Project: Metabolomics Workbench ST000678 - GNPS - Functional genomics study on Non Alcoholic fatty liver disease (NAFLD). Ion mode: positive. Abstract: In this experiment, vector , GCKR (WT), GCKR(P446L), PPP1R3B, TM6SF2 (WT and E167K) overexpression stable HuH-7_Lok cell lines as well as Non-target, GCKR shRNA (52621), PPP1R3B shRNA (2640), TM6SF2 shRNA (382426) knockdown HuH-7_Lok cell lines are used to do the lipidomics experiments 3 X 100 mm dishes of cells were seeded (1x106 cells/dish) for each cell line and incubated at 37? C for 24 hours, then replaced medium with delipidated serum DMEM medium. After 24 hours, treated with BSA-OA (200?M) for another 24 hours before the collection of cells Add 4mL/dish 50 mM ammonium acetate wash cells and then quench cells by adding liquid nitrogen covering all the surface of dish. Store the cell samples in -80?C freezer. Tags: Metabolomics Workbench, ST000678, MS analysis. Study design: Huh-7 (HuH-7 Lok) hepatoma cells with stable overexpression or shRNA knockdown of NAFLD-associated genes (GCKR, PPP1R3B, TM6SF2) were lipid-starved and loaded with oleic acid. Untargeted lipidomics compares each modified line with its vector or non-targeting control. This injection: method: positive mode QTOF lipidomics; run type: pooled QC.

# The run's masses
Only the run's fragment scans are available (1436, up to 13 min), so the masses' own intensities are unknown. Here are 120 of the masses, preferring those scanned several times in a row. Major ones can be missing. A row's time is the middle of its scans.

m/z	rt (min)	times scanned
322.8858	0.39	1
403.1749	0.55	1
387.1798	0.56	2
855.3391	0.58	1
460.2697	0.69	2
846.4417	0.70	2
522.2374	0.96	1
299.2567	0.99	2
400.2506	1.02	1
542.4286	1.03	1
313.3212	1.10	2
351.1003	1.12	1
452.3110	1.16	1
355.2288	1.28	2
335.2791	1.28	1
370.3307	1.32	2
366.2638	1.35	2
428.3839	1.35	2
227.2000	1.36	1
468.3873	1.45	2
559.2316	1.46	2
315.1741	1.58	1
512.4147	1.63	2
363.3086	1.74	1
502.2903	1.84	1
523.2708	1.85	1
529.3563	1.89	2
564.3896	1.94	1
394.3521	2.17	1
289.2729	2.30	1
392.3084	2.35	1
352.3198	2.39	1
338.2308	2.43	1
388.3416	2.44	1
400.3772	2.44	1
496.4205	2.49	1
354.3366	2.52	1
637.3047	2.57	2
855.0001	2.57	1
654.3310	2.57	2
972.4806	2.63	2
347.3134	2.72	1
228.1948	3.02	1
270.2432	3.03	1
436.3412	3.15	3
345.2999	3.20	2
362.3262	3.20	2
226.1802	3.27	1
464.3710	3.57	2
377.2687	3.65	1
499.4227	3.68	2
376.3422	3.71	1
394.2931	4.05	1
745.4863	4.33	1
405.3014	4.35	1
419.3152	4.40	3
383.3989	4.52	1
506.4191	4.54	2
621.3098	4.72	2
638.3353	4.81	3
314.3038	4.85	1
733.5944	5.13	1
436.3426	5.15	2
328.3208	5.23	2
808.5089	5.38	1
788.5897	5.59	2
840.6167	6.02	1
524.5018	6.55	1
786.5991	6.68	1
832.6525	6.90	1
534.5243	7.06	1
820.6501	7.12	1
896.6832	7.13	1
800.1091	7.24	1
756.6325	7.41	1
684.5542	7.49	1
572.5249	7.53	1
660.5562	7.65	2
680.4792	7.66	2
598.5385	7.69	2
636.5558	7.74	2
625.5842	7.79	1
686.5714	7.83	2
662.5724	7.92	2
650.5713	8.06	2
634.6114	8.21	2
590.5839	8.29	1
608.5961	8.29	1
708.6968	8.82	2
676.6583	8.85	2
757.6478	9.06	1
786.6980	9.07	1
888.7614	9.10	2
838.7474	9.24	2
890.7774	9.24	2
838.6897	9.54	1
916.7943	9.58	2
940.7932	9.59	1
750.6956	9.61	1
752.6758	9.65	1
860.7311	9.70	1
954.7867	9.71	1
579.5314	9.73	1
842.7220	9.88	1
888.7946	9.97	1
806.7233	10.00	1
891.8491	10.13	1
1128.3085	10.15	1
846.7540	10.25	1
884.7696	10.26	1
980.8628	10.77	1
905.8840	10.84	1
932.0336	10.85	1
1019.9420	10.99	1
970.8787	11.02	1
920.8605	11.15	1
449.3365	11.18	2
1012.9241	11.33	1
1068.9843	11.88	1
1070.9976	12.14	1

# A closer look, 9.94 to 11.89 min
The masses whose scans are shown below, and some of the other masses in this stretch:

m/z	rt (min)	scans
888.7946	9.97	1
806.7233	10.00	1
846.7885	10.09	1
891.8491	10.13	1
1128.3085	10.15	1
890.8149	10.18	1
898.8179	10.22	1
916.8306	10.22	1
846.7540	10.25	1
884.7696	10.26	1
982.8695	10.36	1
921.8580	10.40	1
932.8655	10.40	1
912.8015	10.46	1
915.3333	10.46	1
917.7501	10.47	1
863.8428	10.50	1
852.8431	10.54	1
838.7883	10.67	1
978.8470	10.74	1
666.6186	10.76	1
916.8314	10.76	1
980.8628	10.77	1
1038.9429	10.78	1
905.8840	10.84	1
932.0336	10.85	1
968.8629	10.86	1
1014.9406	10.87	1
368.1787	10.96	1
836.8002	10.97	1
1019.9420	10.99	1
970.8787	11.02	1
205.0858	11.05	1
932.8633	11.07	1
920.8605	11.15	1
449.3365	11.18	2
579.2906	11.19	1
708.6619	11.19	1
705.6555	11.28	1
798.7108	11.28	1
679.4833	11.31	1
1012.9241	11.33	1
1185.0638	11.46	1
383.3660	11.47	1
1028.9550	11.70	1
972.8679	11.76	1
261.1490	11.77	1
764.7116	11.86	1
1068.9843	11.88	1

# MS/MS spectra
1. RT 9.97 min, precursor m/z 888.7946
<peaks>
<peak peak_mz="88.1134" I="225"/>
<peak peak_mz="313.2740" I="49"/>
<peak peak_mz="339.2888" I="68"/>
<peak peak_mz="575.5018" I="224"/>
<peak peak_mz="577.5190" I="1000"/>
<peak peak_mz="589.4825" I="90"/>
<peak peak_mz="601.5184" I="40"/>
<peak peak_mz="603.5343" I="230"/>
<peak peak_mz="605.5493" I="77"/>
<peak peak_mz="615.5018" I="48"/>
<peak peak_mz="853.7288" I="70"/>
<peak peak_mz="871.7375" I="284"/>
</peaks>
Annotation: C56H106NO6+; most likely C56H102O6 as [M+NH4]+. No structure assigned.
Annotated peaks: 605.5493 C39H73O4+ | 603.5343 C39H71O4+ | 601.5184 C39H69O4+ | 589.4825 C37H65O5+ | 577.5190 C37H69O4+ | 575.5018 C37H67O4+ | 339.2888 C21H39O3+ | 313.2740 C19H37O3+

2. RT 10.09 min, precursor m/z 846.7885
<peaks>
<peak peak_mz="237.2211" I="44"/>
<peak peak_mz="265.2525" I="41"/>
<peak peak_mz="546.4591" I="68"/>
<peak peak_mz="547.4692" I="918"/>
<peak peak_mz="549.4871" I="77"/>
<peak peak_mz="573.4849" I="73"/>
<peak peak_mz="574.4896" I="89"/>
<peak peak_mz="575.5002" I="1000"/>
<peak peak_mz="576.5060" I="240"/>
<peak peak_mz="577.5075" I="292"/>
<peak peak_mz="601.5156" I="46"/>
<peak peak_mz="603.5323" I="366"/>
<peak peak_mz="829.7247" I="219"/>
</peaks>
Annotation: Tentative composition C54H104NO5+.
Annotated peaks: 603.5323 C39H71O4+ | 575.5002 C37H67O4+ | 549.4871 C35H65O4+ | 547.4692 C35H63O4+ | 265.2525 C18H33O+ | 237.2211 C16H29O+

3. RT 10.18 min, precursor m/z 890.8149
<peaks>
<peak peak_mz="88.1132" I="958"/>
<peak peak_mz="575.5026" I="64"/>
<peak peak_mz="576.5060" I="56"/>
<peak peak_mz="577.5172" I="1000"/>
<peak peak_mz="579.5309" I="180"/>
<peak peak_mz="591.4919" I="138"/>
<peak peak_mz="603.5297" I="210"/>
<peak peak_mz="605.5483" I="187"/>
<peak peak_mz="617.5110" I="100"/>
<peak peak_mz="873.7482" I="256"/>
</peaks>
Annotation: Composition C56H108NO6+; not identified further. Class: Glycerolipids. This scan alone may not settle the call.
Annotated peaks: 605.5483 C39H73O4+ | 603.5297 C39H71O4+ | 579.5309 C37H71O4+ | 577.5172 C37H69O4+ | 575.5026 C37H67O4+

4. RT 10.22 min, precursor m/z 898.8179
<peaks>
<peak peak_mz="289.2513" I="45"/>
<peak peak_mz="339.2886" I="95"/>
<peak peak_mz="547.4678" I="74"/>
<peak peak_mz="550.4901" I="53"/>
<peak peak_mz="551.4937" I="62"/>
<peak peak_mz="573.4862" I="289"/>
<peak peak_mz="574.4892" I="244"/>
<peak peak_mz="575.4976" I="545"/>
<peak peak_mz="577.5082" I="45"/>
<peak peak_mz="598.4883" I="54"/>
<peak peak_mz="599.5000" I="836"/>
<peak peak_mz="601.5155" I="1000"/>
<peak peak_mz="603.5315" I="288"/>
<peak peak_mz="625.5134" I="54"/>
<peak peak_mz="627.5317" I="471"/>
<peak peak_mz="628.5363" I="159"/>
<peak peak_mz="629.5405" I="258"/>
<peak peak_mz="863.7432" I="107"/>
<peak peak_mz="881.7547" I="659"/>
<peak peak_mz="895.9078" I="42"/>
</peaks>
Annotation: Tentative composition C58H108NO5+. Another ion of the same compound would help confirm this.
Annotated peaks: 629.5405 C40H71NO4+• | 627.5317 C41H71O4+ | 603.5315 C39H71O4+ | 601.5155 C39H69O4+ | 599.5000 C39H67O4+ | 573.4862 C37H65O4+ | 547.4678 C35H63O4+ | 339.2886 C21H39O3+ | 289.2513 C20H33O+

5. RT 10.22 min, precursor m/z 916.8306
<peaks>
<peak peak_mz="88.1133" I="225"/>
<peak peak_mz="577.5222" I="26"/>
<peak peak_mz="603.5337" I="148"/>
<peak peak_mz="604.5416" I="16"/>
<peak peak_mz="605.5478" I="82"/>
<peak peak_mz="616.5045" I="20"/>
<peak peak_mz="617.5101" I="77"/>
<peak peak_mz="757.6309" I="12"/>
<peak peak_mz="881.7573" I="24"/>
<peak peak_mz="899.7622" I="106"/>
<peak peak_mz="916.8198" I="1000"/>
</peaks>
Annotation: Composition C58H110NO6+; not identified further.

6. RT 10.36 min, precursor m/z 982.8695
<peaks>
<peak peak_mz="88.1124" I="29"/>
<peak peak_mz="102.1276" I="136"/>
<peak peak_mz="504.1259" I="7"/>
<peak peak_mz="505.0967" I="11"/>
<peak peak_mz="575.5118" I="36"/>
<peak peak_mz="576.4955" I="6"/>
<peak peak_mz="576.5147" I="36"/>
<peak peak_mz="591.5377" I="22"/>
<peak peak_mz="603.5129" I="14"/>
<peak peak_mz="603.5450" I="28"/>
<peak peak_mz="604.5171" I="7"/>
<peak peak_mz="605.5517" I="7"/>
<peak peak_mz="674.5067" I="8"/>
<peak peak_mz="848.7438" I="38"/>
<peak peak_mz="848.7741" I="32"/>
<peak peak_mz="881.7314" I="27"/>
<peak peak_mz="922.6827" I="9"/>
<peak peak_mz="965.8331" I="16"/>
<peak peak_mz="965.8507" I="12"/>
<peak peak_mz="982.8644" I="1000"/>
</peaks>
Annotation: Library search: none. No formula scored well. Small ions: 102.1276 C6H16N+, 88.1124 C5H14N+.

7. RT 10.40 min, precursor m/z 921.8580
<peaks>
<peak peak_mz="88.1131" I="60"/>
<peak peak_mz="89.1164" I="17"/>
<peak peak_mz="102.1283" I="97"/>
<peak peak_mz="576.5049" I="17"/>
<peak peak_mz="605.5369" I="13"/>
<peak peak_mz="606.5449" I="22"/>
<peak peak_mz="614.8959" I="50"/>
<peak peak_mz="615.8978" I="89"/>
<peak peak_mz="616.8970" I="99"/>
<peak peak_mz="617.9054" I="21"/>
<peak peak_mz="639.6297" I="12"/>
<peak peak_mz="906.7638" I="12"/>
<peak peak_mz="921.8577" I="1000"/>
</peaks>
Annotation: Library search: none. No formula scored well. Small ions: 102.1283 C6H16N+, 88.1131 C5H14N+.

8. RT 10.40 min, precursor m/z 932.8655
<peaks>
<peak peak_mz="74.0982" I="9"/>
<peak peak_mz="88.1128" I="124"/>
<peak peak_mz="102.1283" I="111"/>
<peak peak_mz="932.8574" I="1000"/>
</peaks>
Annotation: Tentative composition C59H114NO6+.

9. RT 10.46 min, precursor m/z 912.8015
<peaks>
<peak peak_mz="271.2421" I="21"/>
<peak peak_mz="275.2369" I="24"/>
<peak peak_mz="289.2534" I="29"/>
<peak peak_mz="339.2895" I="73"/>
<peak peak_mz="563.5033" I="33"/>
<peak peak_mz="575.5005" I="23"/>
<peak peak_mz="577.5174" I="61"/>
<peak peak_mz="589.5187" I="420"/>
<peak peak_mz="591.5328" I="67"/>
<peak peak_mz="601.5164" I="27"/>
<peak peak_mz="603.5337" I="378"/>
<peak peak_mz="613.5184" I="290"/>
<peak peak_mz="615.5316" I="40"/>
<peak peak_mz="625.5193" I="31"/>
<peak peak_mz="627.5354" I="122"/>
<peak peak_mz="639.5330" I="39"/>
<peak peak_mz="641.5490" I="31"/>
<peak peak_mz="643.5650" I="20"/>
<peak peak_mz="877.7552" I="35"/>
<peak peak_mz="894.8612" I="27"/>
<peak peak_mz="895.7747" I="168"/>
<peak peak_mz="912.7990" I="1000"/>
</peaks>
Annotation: triacylglycerol; TG 55:5; C58H102O6; [M+NH4]+. Sum composition; the individual chains are not resolved.
Annotated peaks: 912.7990 C58H106NO6+ (precursor) | 895.7747 C58H103O6+ | 643.5650 C42H75O4+ | 641.5490 C42H73O4+ | 639.5330 C42H71O4+ | 627.5354 C41H71O4+ | 625.5193 C41H69O4+ | 615.5316 C40H71O4+ | 613.5184 C40H69O4+ | 603.5337 C39H71O4+ | 601.5164 C39H69O4+ | 591.5328 C38H71O4+ | 589.5187 C38H69O4+ | 577.5174 C37H69O4+ | 575.5005 C37H67O4+ | 563.5033 C36H67O4+ | 339.2895 C21H39O3+ | 289.2534 C20H33O+ | 275.2369 C19H31O+ | 271.2421 C20H31+

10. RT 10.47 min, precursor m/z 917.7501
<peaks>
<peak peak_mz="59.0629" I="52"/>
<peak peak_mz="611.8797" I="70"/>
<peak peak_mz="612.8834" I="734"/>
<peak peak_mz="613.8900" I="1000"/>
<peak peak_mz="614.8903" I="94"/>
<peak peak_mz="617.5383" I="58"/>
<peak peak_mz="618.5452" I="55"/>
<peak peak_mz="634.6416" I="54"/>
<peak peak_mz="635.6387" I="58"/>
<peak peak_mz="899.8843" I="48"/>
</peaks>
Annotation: Appears at about the same time as scan 9, and together they fit one molecule, C58H102O6, as [M+NH4]+ there and [M+Na]+ here. So this ion is probably C58H102NaO6+.

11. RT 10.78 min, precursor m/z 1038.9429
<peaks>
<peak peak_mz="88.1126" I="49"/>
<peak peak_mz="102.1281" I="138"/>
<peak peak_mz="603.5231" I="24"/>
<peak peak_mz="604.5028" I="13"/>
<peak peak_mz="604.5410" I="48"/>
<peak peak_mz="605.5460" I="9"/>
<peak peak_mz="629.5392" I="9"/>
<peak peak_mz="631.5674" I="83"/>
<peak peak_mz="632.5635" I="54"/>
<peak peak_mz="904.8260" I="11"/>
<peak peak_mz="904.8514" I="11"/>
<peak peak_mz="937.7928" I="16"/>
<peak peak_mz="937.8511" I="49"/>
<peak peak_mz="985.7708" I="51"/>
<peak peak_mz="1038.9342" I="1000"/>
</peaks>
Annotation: Tentative composition C67H124NO6+.
Annotated peaks: 1038.9342 C67H124NO6+ (precursor) | 937.8511 C62H113O5+ | 904.8514 C61H110NO3+ | 904.8260 C57H110NO6+ | 632.5635 C40H74NO4+ | 631.5674 C41H75O4+ | 604.5410 C39H72O4+• | 603.5231 C38H69NO4+•

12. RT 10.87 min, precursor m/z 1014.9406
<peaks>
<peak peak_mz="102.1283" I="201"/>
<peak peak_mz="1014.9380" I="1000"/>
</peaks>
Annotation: Tentative composition C65H124NO6+.

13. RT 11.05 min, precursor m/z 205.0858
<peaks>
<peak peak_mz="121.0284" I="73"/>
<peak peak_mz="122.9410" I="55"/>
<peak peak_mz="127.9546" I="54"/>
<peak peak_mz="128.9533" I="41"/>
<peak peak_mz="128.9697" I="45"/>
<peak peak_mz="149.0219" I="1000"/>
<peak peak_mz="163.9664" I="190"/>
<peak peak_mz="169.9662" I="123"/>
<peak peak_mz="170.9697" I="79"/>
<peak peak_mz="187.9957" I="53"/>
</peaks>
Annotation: Tentative composition C12H13O3+. May be an in-source fragment.

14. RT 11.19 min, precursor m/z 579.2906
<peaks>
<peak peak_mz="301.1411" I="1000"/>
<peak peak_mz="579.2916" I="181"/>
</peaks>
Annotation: Tentative composition C32H44NaO8+.

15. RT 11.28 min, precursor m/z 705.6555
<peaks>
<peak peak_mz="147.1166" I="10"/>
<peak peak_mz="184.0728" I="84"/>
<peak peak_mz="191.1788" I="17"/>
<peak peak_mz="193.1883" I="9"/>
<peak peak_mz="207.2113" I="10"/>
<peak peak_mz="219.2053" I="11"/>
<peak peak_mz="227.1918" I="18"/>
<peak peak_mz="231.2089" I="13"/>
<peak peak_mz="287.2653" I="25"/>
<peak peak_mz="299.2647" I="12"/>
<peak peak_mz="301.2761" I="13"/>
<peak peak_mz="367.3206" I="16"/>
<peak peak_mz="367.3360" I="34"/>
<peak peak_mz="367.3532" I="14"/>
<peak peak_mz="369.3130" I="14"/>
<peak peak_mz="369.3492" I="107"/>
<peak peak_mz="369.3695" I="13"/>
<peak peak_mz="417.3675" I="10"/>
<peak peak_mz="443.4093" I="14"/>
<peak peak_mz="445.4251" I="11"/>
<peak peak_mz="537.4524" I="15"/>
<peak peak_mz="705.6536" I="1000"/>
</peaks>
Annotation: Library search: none. No formula scored well. Small ions: 147.1166 C11H15+.

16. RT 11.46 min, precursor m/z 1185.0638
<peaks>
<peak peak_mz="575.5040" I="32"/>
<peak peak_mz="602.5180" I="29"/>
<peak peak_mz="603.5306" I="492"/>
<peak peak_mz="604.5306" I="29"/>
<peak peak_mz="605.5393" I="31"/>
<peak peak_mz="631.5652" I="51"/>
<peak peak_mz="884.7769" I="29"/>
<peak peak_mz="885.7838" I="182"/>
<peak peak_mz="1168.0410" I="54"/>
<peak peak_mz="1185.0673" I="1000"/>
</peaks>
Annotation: Tentative composition C75H140NO8+. What was isolated is the M+2 isotope of that ion.

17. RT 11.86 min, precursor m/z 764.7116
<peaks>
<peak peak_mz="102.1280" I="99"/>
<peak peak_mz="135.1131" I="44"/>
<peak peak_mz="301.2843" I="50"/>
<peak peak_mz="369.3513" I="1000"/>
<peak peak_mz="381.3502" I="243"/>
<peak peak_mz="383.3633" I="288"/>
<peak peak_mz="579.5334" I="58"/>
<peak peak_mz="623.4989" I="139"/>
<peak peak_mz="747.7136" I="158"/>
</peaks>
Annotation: Tentative composition C48H94NO5+.
Annotated peaks: 579.5334 C37H71O4+ | 381.3502 C28H45+ | 369.3513 C27H45+

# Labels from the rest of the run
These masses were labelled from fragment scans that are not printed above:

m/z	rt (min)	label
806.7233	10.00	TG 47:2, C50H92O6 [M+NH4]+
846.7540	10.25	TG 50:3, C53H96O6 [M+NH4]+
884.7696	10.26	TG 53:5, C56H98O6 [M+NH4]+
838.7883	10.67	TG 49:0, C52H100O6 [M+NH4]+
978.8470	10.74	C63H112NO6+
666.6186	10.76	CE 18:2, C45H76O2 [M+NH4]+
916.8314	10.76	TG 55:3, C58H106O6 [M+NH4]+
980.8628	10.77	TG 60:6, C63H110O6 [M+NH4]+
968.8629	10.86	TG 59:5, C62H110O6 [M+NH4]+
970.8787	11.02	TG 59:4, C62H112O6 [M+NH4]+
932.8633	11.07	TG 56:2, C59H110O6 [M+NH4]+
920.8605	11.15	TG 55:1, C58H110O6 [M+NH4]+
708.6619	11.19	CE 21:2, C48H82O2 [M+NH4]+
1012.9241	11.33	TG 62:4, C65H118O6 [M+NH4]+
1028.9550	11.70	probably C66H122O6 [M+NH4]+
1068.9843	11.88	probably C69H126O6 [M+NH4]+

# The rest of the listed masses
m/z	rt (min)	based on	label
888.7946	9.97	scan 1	probably C56H102O6 [M+NH4]+
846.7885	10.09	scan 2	tentatively C54H104NO5+
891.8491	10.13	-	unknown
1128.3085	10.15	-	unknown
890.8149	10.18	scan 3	probably C56H108NO6+
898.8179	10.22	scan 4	tentatively C58H108NO5+
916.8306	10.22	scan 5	probably C58H110NO6+
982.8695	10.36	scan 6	unknown
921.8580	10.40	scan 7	unknown
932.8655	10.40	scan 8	tentatively C59H114NO6+
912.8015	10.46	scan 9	TG 55:5, C58H102O6 [M+NH4]+
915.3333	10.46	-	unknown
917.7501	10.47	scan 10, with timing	probably [M+Na]+ of the molecule that gives 912.8015 (TG 55:5)
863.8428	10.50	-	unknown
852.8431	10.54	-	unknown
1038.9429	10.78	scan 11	tentatively C67H124NO6+
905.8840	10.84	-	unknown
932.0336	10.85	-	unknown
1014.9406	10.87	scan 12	tentatively C65H124NO6+
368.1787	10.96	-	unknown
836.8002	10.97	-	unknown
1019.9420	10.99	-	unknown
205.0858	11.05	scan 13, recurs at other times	tentatively C12H13O3+ (perhaps background, or a peak's tail)
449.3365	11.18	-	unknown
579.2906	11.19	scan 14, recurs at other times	tentatively C32H44NaO8+ (perhaps background, or a peak's tail)
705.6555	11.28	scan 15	unknown
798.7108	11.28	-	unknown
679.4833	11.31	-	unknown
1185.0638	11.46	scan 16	perhaps an isotope peak of C75H140NO8+
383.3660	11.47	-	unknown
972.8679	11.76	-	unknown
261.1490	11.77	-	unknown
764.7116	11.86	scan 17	tentatively C48H94NO5+

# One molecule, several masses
- At 10.46 min, 2 masses probably come from one molecule, TG 55:5 (C58H102O6): 912.8015 [M+NH4]+ and 917.7501 [M+Na]+.